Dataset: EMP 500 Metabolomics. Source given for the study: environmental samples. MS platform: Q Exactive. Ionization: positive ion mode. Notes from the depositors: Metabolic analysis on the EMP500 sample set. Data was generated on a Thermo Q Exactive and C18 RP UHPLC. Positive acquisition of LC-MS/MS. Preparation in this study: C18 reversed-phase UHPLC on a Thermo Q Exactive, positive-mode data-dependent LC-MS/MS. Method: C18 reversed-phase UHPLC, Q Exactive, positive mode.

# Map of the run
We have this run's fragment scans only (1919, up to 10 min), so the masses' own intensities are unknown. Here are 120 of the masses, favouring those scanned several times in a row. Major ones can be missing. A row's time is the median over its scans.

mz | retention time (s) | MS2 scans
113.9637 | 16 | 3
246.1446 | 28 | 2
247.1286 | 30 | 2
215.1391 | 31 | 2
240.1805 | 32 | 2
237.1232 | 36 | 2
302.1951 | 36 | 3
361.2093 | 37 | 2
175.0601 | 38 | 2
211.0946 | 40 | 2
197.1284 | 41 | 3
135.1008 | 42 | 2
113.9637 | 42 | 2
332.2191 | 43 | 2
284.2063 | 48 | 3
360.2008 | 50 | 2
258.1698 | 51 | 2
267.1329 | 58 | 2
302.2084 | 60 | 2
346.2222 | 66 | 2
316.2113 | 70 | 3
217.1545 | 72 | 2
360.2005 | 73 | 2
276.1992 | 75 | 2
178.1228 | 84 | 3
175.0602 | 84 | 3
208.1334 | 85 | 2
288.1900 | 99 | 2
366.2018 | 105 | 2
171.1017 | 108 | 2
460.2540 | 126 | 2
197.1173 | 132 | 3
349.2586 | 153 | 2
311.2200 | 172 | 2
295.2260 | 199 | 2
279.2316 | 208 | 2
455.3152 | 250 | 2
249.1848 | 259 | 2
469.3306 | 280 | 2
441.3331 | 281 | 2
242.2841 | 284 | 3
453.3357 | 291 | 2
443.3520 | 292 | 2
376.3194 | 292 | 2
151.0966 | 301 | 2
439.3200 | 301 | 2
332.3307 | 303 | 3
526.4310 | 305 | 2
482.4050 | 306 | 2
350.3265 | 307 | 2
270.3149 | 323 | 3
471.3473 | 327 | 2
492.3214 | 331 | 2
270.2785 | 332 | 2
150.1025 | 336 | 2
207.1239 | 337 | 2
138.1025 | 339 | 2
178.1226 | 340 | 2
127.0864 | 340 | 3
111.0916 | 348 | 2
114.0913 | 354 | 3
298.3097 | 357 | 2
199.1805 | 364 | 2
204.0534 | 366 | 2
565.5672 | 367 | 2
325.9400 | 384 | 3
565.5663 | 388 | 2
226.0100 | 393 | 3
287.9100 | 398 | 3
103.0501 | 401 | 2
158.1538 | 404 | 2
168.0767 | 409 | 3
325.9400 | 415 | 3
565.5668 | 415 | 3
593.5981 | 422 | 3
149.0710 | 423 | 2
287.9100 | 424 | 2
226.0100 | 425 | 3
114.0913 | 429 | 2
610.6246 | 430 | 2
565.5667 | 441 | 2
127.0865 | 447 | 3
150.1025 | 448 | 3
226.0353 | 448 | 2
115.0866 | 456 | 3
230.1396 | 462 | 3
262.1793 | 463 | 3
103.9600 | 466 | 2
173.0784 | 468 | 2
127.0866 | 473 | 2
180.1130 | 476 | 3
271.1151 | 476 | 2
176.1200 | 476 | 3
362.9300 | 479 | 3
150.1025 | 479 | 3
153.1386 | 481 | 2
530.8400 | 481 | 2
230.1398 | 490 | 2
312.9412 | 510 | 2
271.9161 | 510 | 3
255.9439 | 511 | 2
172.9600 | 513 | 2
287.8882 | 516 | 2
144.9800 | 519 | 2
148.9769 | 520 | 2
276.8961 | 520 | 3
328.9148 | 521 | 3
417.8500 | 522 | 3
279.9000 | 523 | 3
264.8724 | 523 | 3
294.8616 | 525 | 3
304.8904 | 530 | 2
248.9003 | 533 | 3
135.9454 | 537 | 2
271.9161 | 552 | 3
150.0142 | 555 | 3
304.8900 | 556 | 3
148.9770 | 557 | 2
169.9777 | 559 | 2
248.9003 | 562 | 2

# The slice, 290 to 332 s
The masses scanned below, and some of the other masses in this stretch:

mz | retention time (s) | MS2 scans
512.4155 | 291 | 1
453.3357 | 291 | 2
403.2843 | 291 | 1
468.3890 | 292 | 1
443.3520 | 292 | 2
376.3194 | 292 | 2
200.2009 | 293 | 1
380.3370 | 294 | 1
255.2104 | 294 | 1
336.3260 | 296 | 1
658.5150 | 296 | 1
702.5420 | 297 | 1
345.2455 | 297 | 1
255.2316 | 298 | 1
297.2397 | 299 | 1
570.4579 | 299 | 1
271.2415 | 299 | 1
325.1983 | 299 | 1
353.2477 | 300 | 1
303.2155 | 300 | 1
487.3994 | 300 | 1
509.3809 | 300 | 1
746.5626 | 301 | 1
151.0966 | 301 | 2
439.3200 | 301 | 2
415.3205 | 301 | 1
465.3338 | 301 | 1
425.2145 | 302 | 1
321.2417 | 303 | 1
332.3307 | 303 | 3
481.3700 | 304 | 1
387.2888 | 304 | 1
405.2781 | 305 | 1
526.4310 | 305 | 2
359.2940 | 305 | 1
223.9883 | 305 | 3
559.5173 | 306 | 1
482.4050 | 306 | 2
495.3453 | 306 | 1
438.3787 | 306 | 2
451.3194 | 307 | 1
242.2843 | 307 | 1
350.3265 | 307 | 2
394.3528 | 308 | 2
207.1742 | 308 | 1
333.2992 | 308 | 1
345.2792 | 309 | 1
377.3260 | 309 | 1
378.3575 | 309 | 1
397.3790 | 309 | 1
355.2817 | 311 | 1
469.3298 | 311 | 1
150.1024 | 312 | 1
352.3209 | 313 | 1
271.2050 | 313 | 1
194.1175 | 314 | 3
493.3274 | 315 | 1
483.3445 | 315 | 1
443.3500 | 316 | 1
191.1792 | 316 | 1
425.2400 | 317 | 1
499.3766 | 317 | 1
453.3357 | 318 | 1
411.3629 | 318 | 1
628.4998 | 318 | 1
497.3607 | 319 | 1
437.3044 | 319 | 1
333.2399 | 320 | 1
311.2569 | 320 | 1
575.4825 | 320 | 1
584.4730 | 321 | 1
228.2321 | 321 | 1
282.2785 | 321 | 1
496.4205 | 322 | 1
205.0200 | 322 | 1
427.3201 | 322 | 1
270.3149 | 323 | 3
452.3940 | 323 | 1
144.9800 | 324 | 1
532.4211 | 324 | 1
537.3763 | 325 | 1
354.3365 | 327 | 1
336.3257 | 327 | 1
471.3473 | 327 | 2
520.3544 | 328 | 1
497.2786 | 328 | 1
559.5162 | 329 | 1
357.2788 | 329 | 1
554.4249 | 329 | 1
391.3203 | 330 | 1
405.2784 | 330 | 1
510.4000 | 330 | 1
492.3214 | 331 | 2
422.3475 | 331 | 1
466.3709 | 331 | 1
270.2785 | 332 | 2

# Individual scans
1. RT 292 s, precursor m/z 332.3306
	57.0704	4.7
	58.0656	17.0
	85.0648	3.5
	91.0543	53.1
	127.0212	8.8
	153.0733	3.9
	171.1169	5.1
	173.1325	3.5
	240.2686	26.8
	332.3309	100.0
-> Likely Benzyl-dimethyl-tetradecylammonium, CCCCCCCCCCCCCC[N+](C)(C)Cc1ccccc1 or a close isomer (C23H42N, [M]+).
Peaks:
  57.0704 C4H9+
  58.0656 C3H8N+
  91.0543 C7H7+
  173.1325 C13H17+
  240.2686 C16H34N+ loss of C7H8
  332.3309 precursor

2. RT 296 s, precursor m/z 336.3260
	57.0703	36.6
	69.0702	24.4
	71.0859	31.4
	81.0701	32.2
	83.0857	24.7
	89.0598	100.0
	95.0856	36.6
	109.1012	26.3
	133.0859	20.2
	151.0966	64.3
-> The ion is C22H42NO+. A better scan would help confirm this.
Peaks:
  57.0703 C4H9+
  69.0702 C5H9+
  71.0859 C5H11+
  81.0701 C6H9+
  83.0857 C6H11+
  95.0856 C7H11+
  109.1012 C8H13+

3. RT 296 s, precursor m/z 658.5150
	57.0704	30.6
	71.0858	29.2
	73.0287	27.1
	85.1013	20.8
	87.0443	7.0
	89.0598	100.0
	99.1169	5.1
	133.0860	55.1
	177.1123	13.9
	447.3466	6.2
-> [M+NH4]+ of C33H68O11; a weak lead is C13-Alcohol-10-ethoxylate, CCCCCCCCCCCCCOCCOCCOCCOCCOCCOCCOCCOCCOCCOCCO or something close to it.
Peaks:
  57.0704 C4H9+
  71.0858 C5H11+
  73.0287 C3H5O2+
  85.1013 C6H13+
  87.0443 C4H7O2+
  89.0598 C4H9O2+
  99.1169 C7H15+
  133.0860 C6H13O3+
  177.1123 C8H17O4+

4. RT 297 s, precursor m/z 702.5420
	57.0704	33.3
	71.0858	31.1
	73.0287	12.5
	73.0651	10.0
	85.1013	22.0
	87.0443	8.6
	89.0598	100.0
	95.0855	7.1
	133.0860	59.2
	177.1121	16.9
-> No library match. Formula: undetermined. Fragments with one fitting formula: 95.0855 C7H11+, 89.0598 C4H9O2+, 87.0443 C4H7O2+, 85.1013 C6H13+, 73.0651 C4H9O+, 73.0287 C3H5O2+, 71.0858 C5H11+, 57.0704 C4H9+. Commonly read as 89.0598 (polyethylene glycol unit), though other structures fit.

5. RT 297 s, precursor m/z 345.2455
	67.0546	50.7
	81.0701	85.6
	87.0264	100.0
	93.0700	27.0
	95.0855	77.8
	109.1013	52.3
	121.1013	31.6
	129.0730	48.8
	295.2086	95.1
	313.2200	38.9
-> C19H37O3S+; most likely C19H36O3S as [M+H]+. No structure assigned.
Peaks:
  67.0546 C5H7+
  81.0701 C6H9+
  87.0264 C4H7S+
  93.0700 C7H9+
  95.0855 C7H11+
  109.1013 C8H13+
  121.1013 C9H13+
  129.0730 C7H13S+
  295.2086 C18H31OS+
  313.2200 C18H33O2S+ loss of CH4O

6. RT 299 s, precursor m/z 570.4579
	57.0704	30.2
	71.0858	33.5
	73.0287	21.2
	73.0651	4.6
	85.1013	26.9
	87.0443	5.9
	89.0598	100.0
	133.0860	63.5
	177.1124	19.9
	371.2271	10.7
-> [M+NH4]+ of C29H60O9; a weak lead is CCCCCCCCCCCCCOCCOCCOCCOCCOCCOCCOCCOCCO or something close to it.
Chance of each structure for C29H60O9 [M+NH4]+:
  CCCCCCCCCCCCCOCCOCCOCCOCCOCCOCCOCCOCCO, p=41%
  CC(C)CCCCCCCCCCOCCOCCOCCOCCOCCOCCOCCOCCO, p=10%
  other, p=49%
Peaks:
  57.0704 C4H9+
  71.0858 C5H11+
  73.0287 C3H5O2+
  73.0651 C4H9O+
  85.1013 C6H13+
  87.0443 C4H7O2+
  89.0598 C4H9O2+
  133.0860 C6H13O3+
  177.1124 C8H17O4+
  371.2271 C16H35O9+

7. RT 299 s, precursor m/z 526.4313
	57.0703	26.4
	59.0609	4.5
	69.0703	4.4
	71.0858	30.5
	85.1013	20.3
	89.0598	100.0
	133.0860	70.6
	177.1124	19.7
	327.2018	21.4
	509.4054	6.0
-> [M+NH4]+ of C27H56O8; a weak lead is CCCCCCCCCCCCCOCCOCCOCCOCCOCCOCCOCCO or something close to it.
Peaks:
  57.0703 C4H9+
  69.0703 C5H9+
  71.0858 C5H11+
  85.1013 C6H13+
  327.2018 C14H31O8+
  509.4054 C27H57O8+ loss of NH3

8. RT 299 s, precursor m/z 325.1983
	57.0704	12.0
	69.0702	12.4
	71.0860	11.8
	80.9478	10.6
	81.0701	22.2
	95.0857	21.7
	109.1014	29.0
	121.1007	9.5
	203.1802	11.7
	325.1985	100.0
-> C16H30NaO5+; most likely C16H30O5 as [M+Na]+. No structure assigned. Another ion of the same compound would help confirm this.
Peaks:
  57.0704 C4H9+
  69.0702 C5H9+
  71.0860 C5H11+
  81.0701 C6H9+
  95.0857 C7H11+
  109.1014 C8H13+
  121.1007 C9H13+
  203.1802 C15H23+
  325.1985 precursor

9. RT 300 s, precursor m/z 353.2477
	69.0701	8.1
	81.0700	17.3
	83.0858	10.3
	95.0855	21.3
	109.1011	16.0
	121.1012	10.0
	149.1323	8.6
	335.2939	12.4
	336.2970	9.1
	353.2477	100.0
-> The ion is C24H33O2+.
Peaks:
  69.0701 C5H9+
  81.0700 C6H9+
  83.0858 C6H11+
  95.0855 C7H11+
  109.1011 C8H13+
  121.1012 C9H13+
  149.1323 C11H17+
  353.2477 precursor

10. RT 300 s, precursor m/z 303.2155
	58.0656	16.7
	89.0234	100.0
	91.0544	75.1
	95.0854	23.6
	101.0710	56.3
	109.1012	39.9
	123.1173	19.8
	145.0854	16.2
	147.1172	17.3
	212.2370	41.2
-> Appears at about the same time as scan 8, and the two masses fit one molecule, C16H30O5, as [M+Na]+ there and [M+H]+ here. From this scan alone: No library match. Formula: undetermined. Fragments with one fitting formula: 147.1172 C11H15+, 123.1173 C9H15+, 109.1012 C8H13+, 101.0710 C4H9N2O+, 95.0854 C7H11+, 91.0544 C7H7+, 89.0234 C3H5O3+, 58.0656 C3H8N+. Commonly read as 91.0544 (benzyl or tropylium), though other structures fit.

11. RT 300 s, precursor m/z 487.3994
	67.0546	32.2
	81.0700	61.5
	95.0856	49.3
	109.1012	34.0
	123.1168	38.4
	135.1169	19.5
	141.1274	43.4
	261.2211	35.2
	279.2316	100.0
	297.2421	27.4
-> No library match. Candidate ion formulas, none certain: C28H55O6+ 0.66. If right, neutral C28H54O6, [M+H]+. If C28H55O6+: peaks explained: 297.2421 C18H33O3+, 261.2211 C18H29O+, 141.1274 C9H17O+, 135.1169 C10H15+, 123.1168 C9H15+, 109.1012 C8H13+, 95.0856 C7H11+, 81.0700 C6H9+, 67.0546 C5H7+.

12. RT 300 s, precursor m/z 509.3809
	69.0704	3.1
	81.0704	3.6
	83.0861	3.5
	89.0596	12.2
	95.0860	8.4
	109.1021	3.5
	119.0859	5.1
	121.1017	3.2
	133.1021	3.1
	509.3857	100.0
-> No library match. Formula: undetermined. Fragments with one fitting formula: 133.1021 C10H13+, 121.1017 C9H13+, 119.0859 C9H11+, 109.1021 C8H13+, 95.0860 C7H11+, 89.0596 C4H9O2+, 83.0861 C6H11+, 81.0704 C6H9+, 69.0704 C5H9+. Commonly read as 89.0596 (polyethylene glycol unit), though other structures fit.

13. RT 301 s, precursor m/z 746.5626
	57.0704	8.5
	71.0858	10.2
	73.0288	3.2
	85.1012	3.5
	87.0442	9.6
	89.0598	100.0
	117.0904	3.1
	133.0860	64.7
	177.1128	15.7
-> C37H80NO13+; most likely C37H76O13 as [M+NH4]+. No structure assigned.
Chance of each structure for C37H76O13 [M+NH4]+:
  CCCCCCCCCCCCCOCCOCCOCCOCCOCCOCCOCCOCCOCCOCCOCCOCCO, p=46%
  CC(C)CCCCCCCCCCOCCOCCOCCOCCOCCOCCOCCOCCOCCOCCOCCOCCO, p=4%
  other, p=50%
Peaks:
  57.0704 C4H9+
  71.0858 C5H11+
  87.0442 C4H7O2+
  89.0598 C4H9O2+
  133.0860 C6H13O3+
  177.1128 C8H17O4+

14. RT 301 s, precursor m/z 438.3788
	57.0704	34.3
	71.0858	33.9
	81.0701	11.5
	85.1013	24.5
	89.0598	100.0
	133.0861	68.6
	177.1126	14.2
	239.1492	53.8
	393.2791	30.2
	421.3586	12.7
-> Tentative composition C23H52NO6+.
Chance of each structure for C23H48O6 [M+NH4]+:
  2-[2-[2-[2-(2-tridecoxyethoxy)ethoxy]ethoxy]ethoxy]ethanol, CCCCCCCCCCCCCOCCOCCOCCOCCOCCO, p=39%
  CCCCCCCCC(CCCC)OCCOCCOCCOCCOCCO, p=4%
  other, p=57%
Peaks:
  57.0704 C4H9+
  71.0858 C5H11+
  81.0701 C6H9+
  85.1013 C6H13+
  239.1492 C10H23O6+

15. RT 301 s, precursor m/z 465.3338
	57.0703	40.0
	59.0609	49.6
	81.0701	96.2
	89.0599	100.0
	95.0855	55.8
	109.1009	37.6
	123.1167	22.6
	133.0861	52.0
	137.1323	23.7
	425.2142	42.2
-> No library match. Formula: undetermined. Fragments with one fitting formula: 137.1323 C10H17+, 123.1167 C9H15+, 109.1009 C8H13+, 95.0855 C7H11+, 89.0599 C4H9O2+, 81.0701 C6H9+, 59.0609 C2H7N2+, 57.0703 C4H9+. Commonly read as 89.0599 (polyethylene glycol unit), though other structures fit.

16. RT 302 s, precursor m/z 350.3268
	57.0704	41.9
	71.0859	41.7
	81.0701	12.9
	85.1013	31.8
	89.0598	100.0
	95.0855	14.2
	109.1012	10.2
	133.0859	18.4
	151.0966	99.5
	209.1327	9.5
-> [M+NH4]+ of C19H40O4; a weak lead is 2-[2-(2-tridecoxyethoxy)ethoxy]ethanol, CCCCCCCCCCCCCOCCOCCOCCO or something close to it.
Peaks:
  57.0704 C4H9+
  71.0859 C5H11+
  81.0701 C6H9+
  85.1013 C6H13+
  95.0855 C7H11+
  109.1012 C8H13+
  151.0966 C6H15O4+

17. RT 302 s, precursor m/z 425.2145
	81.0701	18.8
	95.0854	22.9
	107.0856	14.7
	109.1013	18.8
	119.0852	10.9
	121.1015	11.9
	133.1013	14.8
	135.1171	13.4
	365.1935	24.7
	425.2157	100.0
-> C20H34NaO8+; most likely C20H34O8 as [M+Na]+. No structure assigned.
Peaks:
  81.0701 C6H9+
  95.0854 C7H11+
  107.0856 C8H11+
  109.1013 C8H13+
  119.0852 C9H11+
  121.1015 C9H13+
  133.1013 C10H13+
  135.1171 C10H15+
  365.1935 C18H30NaO6+ loss of C2H4O2
  425.2157 precursor

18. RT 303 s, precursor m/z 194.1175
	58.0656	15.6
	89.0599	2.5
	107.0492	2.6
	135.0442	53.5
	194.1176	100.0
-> C11H16NO2+; most likely C11H16NO2 as [M]+. No structure assigned.
Chance of each structure for C11H16NO2 [M]+:
  (4-carboxyphenyl)methyl-trimethylazanium, C[N+](C)(C)Cc1ccc(C(=O)O)cc1, p=57%
  (3-carboxyphenyl)methyl-trimethylazanium, C[N+](C)(C)Cc1cccc(C(=O)O)c1, p=6%
  other, p=37%
Peaks:
  58.0656 C3H8N+
  107.0492 C7H7O+ loss of C4H9NO
  135.0442 C8H7O2+ loss of C3H9N
  194.1176 precursor

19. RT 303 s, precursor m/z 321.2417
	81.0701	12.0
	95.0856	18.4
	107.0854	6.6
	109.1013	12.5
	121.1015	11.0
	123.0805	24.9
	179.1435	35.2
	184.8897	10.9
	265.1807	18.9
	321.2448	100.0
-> Tentatively the lipid FA 20:4;O (C20H32O3, [M+H]+).
Peaks:
  81.0701 C6H9+
  95.0856 C7H11+
  107.0854 C8H11+
  109.1013 C8H13+
  121.1015 C9H13+
  123.0805 C8H11O+
  179.1435 C12H19O+
  265.1807 C16H25O3+ loss of C4H8
  321.2448 precursor

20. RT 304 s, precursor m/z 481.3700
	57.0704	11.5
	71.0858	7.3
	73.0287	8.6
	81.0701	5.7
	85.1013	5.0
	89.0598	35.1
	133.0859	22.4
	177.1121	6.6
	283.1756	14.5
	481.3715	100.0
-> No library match. Formula: undetermined. Fragments with one fitting formula: 89.0598 C4H9O2+, 85.1013 C6H13+, 81.0701 C6H9+, 73.0287 C3H5O2+, 71.0858 C5H11+, 57.0704 C4H9+. Commonly read as 89.0598 (polyethylene glycol unit), though other structures fit.

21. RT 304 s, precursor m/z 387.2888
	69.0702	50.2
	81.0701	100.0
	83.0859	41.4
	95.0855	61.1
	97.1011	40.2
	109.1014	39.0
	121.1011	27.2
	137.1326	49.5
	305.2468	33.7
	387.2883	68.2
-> The ion is C25H39O3+.
Peaks:
  69.0702 C5H9+
  81.0701 C6H9+
  83.0859 C6H11+
  95.0855 C7H11+
  97.1011 C7H13+
  109.1014 C8H13+
  121.1011 C9H13+
  137.1326 C10H17+
  305.2468 C20H33O2+ loss of C5H6O
  387.2883 precursor

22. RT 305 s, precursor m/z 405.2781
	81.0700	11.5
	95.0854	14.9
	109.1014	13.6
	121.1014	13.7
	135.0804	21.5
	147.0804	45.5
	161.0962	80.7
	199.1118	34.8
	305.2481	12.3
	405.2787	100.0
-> Tentative composition C28H37O2+.
Peaks:
  81.0700 C6H9+
  95.0854 C7H11+
  109.1014 C8H13+
  121.1014 C9H13+
  135.0804 C9H11O+
  147.0804 C10H11O+
  161.0962 C11H13O+
  199.1118 C14H15O+
  305.2481 C20H33O2+
  405.2787 precursor

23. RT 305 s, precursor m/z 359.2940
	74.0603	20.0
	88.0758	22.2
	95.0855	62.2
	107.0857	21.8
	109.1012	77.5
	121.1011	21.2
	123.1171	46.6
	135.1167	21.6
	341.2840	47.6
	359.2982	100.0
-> The ion is C24H39O2+.
Peaks:
  95.0855 C7H11+
  107.0857 C8H11+
  109.1012 C8H13+
  121.1011 C9H13+
  123.1171 C9H15+
  135.1167 C10H15+
  341.2840 C24H37O+ loss of H2O
  359.2982 precursor

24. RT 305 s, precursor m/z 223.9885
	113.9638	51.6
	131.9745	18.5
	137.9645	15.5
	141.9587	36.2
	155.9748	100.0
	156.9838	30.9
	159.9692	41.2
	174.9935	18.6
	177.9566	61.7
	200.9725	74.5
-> Reads as inorganic or metal-containing ion.

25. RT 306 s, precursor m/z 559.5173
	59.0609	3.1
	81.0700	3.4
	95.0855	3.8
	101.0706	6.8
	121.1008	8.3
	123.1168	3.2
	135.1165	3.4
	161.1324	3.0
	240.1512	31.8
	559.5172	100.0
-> Tentative composition C36H67N2O2+. A better scan would help confirm this.
Peaks:
  59.0609 C2H7N2+
  81.0700 C6H9+
  95.0855 C7H11+
  101.0706 C4H9N2O+
  121.1008 C9H13+
  123.1168 C9H15+
  135.1165 C10H15+
  161.1324 C12H17+
  240.1512 C17H20O+•
  559.5172 precursor

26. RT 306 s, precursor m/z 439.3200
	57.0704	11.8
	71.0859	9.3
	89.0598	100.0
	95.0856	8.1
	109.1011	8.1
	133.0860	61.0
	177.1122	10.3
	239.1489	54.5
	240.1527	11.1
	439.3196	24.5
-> Tentative composition C29H43O3+. Another ion of the same compound would help confirm this.
Peaks:
  57.0704 C4H9+
  71.0859 C5H11+
  95.0856 C7H11+
  109.1011 C8H13+
  439.3196 precursor

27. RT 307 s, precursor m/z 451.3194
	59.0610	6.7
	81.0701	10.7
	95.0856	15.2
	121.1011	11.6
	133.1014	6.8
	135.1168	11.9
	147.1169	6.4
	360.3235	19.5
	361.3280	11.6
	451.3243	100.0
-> The ion is C30H43O3+. A better scan would help confirm this.
Peaks:
  81.0701 C6H9+
  95.0856 C7H11+
  121.1011 C9H13+
  133.1014 C10H13+
  135.1168 C10H15+
  147.1169 C11H15+
  451.3243 precursor

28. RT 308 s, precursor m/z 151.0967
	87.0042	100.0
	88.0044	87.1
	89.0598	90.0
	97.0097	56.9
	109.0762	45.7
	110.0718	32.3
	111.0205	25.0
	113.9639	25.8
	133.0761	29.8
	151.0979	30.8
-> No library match. Formula: undetermined. Fragments with one fitting formula: 109.0762 C6H9N2+, 89.0598 C4H9O2+. Commonly read as 89.0598 (polyethylene glycol unit), though other structures fit.

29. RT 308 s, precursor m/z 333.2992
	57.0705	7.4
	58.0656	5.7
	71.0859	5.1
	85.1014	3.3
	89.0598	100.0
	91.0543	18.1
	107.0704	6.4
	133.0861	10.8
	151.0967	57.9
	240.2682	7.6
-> Elutes with scan 16, and the two masses fit one molecule, C19H40O4, as [M+NH4]+ there and [M+H]+ here. [M+H]+ of C19H40O4; a weak lead is 2-[2-(2-tridecoxyethoxy)ethoxy]ethanol, CCCCCCCCCCCCCOCCOCCOCCO or something close to it. Likely class: Organooxygen compounds.
Peaks:
  57.0705 C4H9+
  71.0859 C5H11+
  91.0543 C7H7+
  107.0704 C4H11O3+
  151.0967 C6H15O4+

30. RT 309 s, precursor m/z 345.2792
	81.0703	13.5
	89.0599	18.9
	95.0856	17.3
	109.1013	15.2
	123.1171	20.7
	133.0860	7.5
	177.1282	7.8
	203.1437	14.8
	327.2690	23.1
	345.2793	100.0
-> The ion is C23H37O2+.
Chance of each structure for C23H36O2 [M+H]+:
  C#CC1(O)CC2CCC3C4CCC(CC)C4(C)CCC3C2(C)CC1O, p=7%
  Dimepregnen, CC(=O)C1C(C)CC2C3CC(C)C4=CC(O)CCC4(C)C3CCC21C, p=7%
  CCC1CCC2C3CCC4CC(=O)C(C(C)=O)CC4(C)C3CCC12C, p=3%
  other, p=83%
Peaks:
  81.0703 C6H9+
  95.0856 C7H11+
  109.1013 C8H13+
  123.1171 C9H15+
  177.1282 C12H17O+
  203.1437 C14H19O+
  327.2690 C23H35O+ loss of H2O
  345.2793 precursor

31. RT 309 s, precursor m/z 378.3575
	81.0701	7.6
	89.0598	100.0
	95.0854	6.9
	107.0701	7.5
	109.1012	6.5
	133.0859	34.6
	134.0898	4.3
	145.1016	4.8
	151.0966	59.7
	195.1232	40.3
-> C21H48NO4+; most likely C21H44O4 as [M+NH4]+. No structure assigned.
Chance of each structure for C21H44O4 [M+NH4]+:
  2-[2-(2-pentadecoxyethoxy)ethoxy]ethanol, CCCCCCCCCCCCCCCOCCOCCOCCO, p=48%
  other, p=52%
Peaks:
  81.0701 C6H9+
  95.0854 C7H11+
  107.0701 C4H11O3+
  109.1012 C8H13+
  151.0966 C6H15O4+

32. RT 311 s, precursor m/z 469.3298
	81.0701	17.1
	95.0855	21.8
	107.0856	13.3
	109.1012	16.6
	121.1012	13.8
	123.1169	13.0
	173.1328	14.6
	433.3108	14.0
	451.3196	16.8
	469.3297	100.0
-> C30H45O4+; most likely C30H44O4 as [M+H]+. No structure assigned.
Peaks:
  81.0701 C6H9+
  95.0855 C7H11+
  107.0856 C8H11+
  109.1012 C8H13+
  121.1012 C9H13+
  123.1169 C9H15+
  173.1328 C13H17+
  433.3108 C30H41O2+ loss of 2 H2O
  451.3196 C30H43O3+ loss of H2O
  469.3297 precursor

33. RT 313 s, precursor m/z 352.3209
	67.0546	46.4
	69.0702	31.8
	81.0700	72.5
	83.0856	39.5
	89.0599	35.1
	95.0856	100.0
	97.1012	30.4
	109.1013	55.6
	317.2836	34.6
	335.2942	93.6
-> The ion is C22H42NO2+.
Peaks:
  67.0546 C5H7+
  69.0702 C5H9+
  81.0700 C6H9+
  83.0856 C6H11+
  95.0856 C7H11+
  97.1012 C7H13+
  109.1013 C8H13+
  317.2836 C22H37O+ loss of H2O + NH3
  335.2942 C22H39O2+ loss of NH3

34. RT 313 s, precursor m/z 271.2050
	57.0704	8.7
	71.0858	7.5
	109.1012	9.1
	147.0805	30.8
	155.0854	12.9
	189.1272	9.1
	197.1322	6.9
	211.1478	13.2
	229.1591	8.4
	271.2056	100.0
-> C19H27O+; most likely C19H26O as [M+H]+. No structure assigned.
Chance of each structure for C19H26O [M+H]+:
  CC(C)c1ccc2c(c1)C(=O)CC1C(C)CCCC21C (in silico), p=18%
  1,1,4a-trimethyl-7-propan-2-yl-3,4-dihydro-2H-fluoren-9-ol, CC(C)c1ccc2c(c1)C(O)=C1C(C)(C)CCCC12C, p=5%
  other, p=77%
Peaks:
  57.0704 C4H9+
  71.0858 C5H11+
  109.1012 C8H13+
  147.0805 C10H11O+
  155.0854 C12H11+
  189.1272 C13H17O+ loss of C6H10
  197.1322 C15H17+ loss of C4H10O
  211.1478 C16H19+ loss of C3H8O
  229.1591 C16H21O+ loss of C3H6
  271.2056 precursor

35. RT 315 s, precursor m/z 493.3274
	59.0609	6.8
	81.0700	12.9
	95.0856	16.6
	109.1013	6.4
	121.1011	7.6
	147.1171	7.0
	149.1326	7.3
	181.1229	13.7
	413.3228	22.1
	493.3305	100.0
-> The ion is C30H46NaO4+. Another ion of the same compound would help confirm this.
Peaks:
  81.0700 C6H9+
  95.0856 C7H11+
  109.1013 C8H13+
  121.1011 C9H13+
  147.1171 C11H15+
  149.1326 C11H17+
  181.1229 C11H17O2+
  493.3305 precursor

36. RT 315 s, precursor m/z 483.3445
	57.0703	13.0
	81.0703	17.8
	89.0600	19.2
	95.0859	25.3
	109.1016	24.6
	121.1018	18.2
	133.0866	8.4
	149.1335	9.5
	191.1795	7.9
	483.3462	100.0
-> The ion is C29H48NaO4+. Another ion of the same compound would help confirm this.
Peaks:
  57.0703 C4H9+
  81.0703 C6H9+
  95.0859 C7H11+
  109.1016 C8H13+
  121.1018 C9H13+
  149.1335 C11H17+
  191.1795 C14H23+
  483.3462 precursor

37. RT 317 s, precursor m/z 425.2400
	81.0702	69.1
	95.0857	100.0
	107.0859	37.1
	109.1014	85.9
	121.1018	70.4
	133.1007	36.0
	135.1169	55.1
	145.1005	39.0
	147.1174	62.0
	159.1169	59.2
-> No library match. Candidate ion formulas, none certain: C19H37O10+ 0.24. Fragments with one fitting formula: 159.1169 C12H15+, 147.1174 C11H15+, 145.1005 C11H13+, 135.1169 C10H15+, 133.1007 C10H13+, 121.1018 C9H13+, 109.1014 C8H13+, 107.0859 C8H11+, 95.0857 C7H11+, 81.0702 C6H9+.

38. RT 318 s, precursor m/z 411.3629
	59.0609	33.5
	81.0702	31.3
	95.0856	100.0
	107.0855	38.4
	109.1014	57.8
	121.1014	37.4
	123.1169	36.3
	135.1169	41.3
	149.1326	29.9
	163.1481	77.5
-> The ion is C29H47O+.
Peaks:
  81.0702 C6H9+
  95.0856 C7H11+
  107.0855 C8H11+
  109.1014 C8H13+
  121.1014 C9H13+
  123.1169 C9H15+
  135.1169 C10H15+
  149.1326 C11H17+
  163.1481 C12H19+

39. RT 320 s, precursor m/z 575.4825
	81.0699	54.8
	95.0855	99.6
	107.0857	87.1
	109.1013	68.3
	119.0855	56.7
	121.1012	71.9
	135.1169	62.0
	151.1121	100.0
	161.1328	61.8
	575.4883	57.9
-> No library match. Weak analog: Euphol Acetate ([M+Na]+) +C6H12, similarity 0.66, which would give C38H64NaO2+. Candidate ion formulas, none certain: C40H63O2+ 0.87. If C40H63O2+: fragment formulas: 161.1328 C12H17+, 151.1121 C10H15O+, 135.1169 C10H15+, 121.1012 C9H13+, 119.0855 C9H11+, 109.1013 C8H13+, 107.0857 C8H11+, 95.0855 C7H11+, 81.0699 C6H9+.

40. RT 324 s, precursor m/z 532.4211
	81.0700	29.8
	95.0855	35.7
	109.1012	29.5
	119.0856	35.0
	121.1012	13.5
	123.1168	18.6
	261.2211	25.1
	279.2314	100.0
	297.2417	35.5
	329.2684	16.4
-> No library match. Candidate ion formulas, none certain: C29H58NO7+ 0.69. If C29H58NO7+: peaks explained: 329.2684 C19H37O4+, 297.2417 C18H33O3+, 279.2314 C18H31O2+, 261.2211 C18H29O+, 123.1168 C9H15+, 121.1012 C9H13+, 119.0856 C9H11+, 109.1012 C8H13+, 95.0855 C7H11+, 81.0700 C6H9+.

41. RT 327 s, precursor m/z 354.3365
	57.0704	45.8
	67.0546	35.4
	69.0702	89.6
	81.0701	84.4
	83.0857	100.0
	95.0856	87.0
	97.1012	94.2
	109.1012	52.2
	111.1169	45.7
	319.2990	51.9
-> The ion is C22H44NO2+.
Peaks:
  57.0704 C4H9+
  67.0546 C5H7+
  69.0702 C5H9+
  81.0701 C6H9+
  83.0857 C6H11+
  95.0856 C7H11+
  97.1012 C7H13+
  109.1012 C8H13+
  111.1169 C8H15+
  319.2990 C22H39O+ loss of H2O + NH3

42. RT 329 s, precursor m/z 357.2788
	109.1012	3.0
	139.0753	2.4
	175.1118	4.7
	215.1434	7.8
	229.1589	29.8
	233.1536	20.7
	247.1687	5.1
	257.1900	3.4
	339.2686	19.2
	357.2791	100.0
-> The ion is C24H37O2+.
Peaks:
  109.1012 C8H13+
  139.0753 C8H11O2+
  175.1118 C12H15O+
  215.1434 C15H19O+
  229.1589 C16H21O+
  233.1536 C15H21O2+
  247.1687 C16H23O2+
  257.1900 C18H25O+
  339.2686 C24H35O+ loss of H2O
  357.2791 precursor

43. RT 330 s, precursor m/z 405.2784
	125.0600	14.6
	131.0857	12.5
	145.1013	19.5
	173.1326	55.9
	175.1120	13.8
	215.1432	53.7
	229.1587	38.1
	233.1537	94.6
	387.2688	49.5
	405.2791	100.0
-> Tentative composition C28H37O2+.
Peaks:
  125.0600 C7H9O2+
  131.0857 C10H11+
  145.1013 C11H13+
  173.1326 C13H17+
  175.1120 C12H15O+
  215.1432 C15H19O+
  229.1587 C16H21O+
  233.1537 C15H21O2+
  387.2688 C28H35O+ loss of H2O
  405.2791 precursor

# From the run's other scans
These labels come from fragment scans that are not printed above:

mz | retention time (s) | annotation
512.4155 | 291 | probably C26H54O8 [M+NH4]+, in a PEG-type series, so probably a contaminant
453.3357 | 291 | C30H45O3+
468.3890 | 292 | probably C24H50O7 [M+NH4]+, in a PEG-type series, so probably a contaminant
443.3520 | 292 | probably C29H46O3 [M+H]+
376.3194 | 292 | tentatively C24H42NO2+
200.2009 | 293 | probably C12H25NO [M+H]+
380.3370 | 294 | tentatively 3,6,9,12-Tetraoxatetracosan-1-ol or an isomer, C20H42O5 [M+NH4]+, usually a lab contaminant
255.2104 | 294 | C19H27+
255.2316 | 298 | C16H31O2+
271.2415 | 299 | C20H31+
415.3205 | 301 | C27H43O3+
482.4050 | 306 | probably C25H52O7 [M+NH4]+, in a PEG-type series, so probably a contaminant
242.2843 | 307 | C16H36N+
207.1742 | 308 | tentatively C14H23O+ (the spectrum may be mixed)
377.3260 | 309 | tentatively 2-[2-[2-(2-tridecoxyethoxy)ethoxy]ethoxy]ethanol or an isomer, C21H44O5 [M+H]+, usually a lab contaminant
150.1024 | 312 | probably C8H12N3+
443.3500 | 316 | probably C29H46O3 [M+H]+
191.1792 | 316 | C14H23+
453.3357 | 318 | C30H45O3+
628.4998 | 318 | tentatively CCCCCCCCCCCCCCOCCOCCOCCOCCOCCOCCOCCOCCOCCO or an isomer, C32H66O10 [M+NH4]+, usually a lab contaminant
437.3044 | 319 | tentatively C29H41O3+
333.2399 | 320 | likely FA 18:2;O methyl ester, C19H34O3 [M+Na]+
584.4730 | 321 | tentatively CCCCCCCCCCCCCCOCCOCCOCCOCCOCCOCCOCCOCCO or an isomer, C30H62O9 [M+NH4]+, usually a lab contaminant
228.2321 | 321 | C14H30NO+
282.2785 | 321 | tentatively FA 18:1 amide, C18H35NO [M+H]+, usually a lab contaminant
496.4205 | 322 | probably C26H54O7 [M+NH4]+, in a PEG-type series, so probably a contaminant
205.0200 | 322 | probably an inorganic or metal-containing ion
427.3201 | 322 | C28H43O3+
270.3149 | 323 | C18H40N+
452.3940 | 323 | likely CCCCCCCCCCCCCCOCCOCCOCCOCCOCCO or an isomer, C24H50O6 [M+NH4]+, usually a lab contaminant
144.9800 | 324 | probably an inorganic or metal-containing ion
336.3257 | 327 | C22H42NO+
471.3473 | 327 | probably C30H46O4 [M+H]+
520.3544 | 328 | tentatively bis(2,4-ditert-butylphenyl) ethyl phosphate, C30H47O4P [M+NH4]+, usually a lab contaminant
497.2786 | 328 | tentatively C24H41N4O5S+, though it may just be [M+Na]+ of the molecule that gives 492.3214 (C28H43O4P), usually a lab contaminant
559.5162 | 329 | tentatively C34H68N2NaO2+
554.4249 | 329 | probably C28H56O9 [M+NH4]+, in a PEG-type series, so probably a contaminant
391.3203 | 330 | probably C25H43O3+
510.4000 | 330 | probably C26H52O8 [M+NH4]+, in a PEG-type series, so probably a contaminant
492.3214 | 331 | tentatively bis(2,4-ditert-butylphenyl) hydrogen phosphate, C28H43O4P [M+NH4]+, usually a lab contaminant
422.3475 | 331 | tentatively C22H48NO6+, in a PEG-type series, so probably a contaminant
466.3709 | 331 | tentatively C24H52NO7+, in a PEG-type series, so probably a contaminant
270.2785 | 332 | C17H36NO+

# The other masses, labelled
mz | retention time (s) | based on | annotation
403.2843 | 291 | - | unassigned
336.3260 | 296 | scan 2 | probably C22H42NO+
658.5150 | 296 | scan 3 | tentatively C13-Alcohol-10-ethoxylate or an isomer, C33H68O11 [M+NH4]+, usually a lab contaminant
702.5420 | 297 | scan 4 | unassigned
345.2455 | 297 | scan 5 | probably C19H36O3S [M+H]+
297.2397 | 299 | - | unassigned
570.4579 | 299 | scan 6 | tentatively CCCCCCCCCCCCCOCCOCCOCCOCCOCCOCCOCCOCCO or an isomer, C29H60O9 [M+NH4]+, usually a lab contaminant
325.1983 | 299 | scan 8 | probably C16H30O5 [M+Na]+
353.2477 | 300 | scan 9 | C24H33O2+
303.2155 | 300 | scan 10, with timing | probably [M+H]+ of the molecule that gives 325.1983 (C16H30O5)
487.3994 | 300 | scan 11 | unassigned
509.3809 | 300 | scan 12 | unassigned
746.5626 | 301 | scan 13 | probably C37H76O13 [M+NH4]+
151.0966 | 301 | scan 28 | unassigned
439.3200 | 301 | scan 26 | tentatively C29H43O3+
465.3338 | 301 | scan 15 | unassigned
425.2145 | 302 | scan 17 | probably C20H34O8 [M+Na]+
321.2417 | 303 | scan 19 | tentatively FA 20:4;O, C20H32O3 [M+H]+
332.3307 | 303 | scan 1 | likely Benzyl-dimethyl-tetradecylammonium or an isomer, C23H42N [M]+, usually a lab contaminant
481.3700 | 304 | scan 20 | unassigned
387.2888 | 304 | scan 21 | C25H39O3+
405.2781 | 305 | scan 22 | tentatively C28H37O2+
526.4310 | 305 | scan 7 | tentatively CCCCCCCCCCCCCOCCOCCOCCOCCOCCOCCOCCO or an isomer, C27H56O8 [M+NH4]+, usually a lab contaminant
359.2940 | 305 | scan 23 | C24H39O2+
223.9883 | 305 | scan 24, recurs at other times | probably an inorganic or metal-containing ion (perhaps background, or a peak's tail)
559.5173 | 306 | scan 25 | tentatively C36H67N2O2+
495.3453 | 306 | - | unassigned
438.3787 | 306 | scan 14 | tentatively C23H52NO6+, in a PEG-type series, so probably a contaminant
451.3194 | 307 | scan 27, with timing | probably [M+H-H2O]+ of the molecule that gives 469.3298 (C30H44O4)
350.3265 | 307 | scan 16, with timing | probably [M+NH4]+ of the molecule that gives 333.2992 (tentatively 2-[2-(2-tridecoxyethoxy)ethoxy]ethanol or an isomer), usually a lab contaminant
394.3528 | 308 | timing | probably [M+NH4]+ of the molecule that gives 377.3260 (C21H44O5), usually a lab contaminant
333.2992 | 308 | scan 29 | tentatively 2-[2-(2-tridecoxyethoxy)ethoxy]ethanol or an isomer, C19H40O4 [M+H]+, usually a lab contaminant
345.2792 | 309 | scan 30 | C23H37O2+
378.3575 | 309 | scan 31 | probably C21H44O4 [M+NH4]+
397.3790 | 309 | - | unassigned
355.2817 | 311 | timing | probably [M+Na]+ of the molecule that gives 333.2992 (tentatively 2-[2-(2-tridecoxyethoxy)ethoxy]ethanol or an isomer), usually a lab contaminant
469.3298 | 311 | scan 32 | probably C30H44O4 [M+H]+
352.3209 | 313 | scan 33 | C22H42NO2+
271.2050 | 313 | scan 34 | probably C19H26O [M+H]+
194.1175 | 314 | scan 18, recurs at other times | probably C11H16NO2 [M]+ (perhaps background, or a peak's tail)
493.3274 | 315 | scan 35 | probably C30H46NaO4+
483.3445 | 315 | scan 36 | probably C29H48NaO4+
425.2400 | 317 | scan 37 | unassigned
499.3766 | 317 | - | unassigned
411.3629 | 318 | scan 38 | C29H47O+
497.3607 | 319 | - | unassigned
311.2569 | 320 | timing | probably [M+H]+ of the molecule that gives 333.2399 (likely FA 18:2;O methyl ester)
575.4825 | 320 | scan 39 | unassigned
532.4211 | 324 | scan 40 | unassigned
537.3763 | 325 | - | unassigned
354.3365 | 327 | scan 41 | C22H44NO2+
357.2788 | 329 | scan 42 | C24H37O2+
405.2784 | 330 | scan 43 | tentatively C28H37O2+

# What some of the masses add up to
- At 299 s, 2 masses probably come from one molecule, C16H30O5: 325.1983 [M+Na]+ and 303.2155 [M+H]+.
- At 308 s, 3 masses probably come from one molecule, tentatively 2-[2-(2-tridecoxyethoxy)ethoxy]ethanol or an isomer (C19H40O4), usually a lab contaminant: 333.2992 [M+H]+, 355.2817 [M+Na]+ and 350.3265 [M+NH4]+.
- At 309 s, 2 masses probably come from one molecule, tentatively 2-[2-[2-(2-tridecoxyethoxy)ethoxy]ethoxy]ethanol or an isomer (C21H44O5), usually a lab contaminant: 377.3260 [M+H]+ and 394.3528 [M+NH4]+.
- At 311 s, 2 masses probably come from one molecule, C30H44O4: 469.3298 [M+H]+ and 451.3194 [M+H-H2O]+.
- At 320 s, 2 masses probably come from one molecule, likely FA 18:2;O methyl ester (C19H34O3): 333.2399 [M+Na]+ and 311.2569 [M+H]+.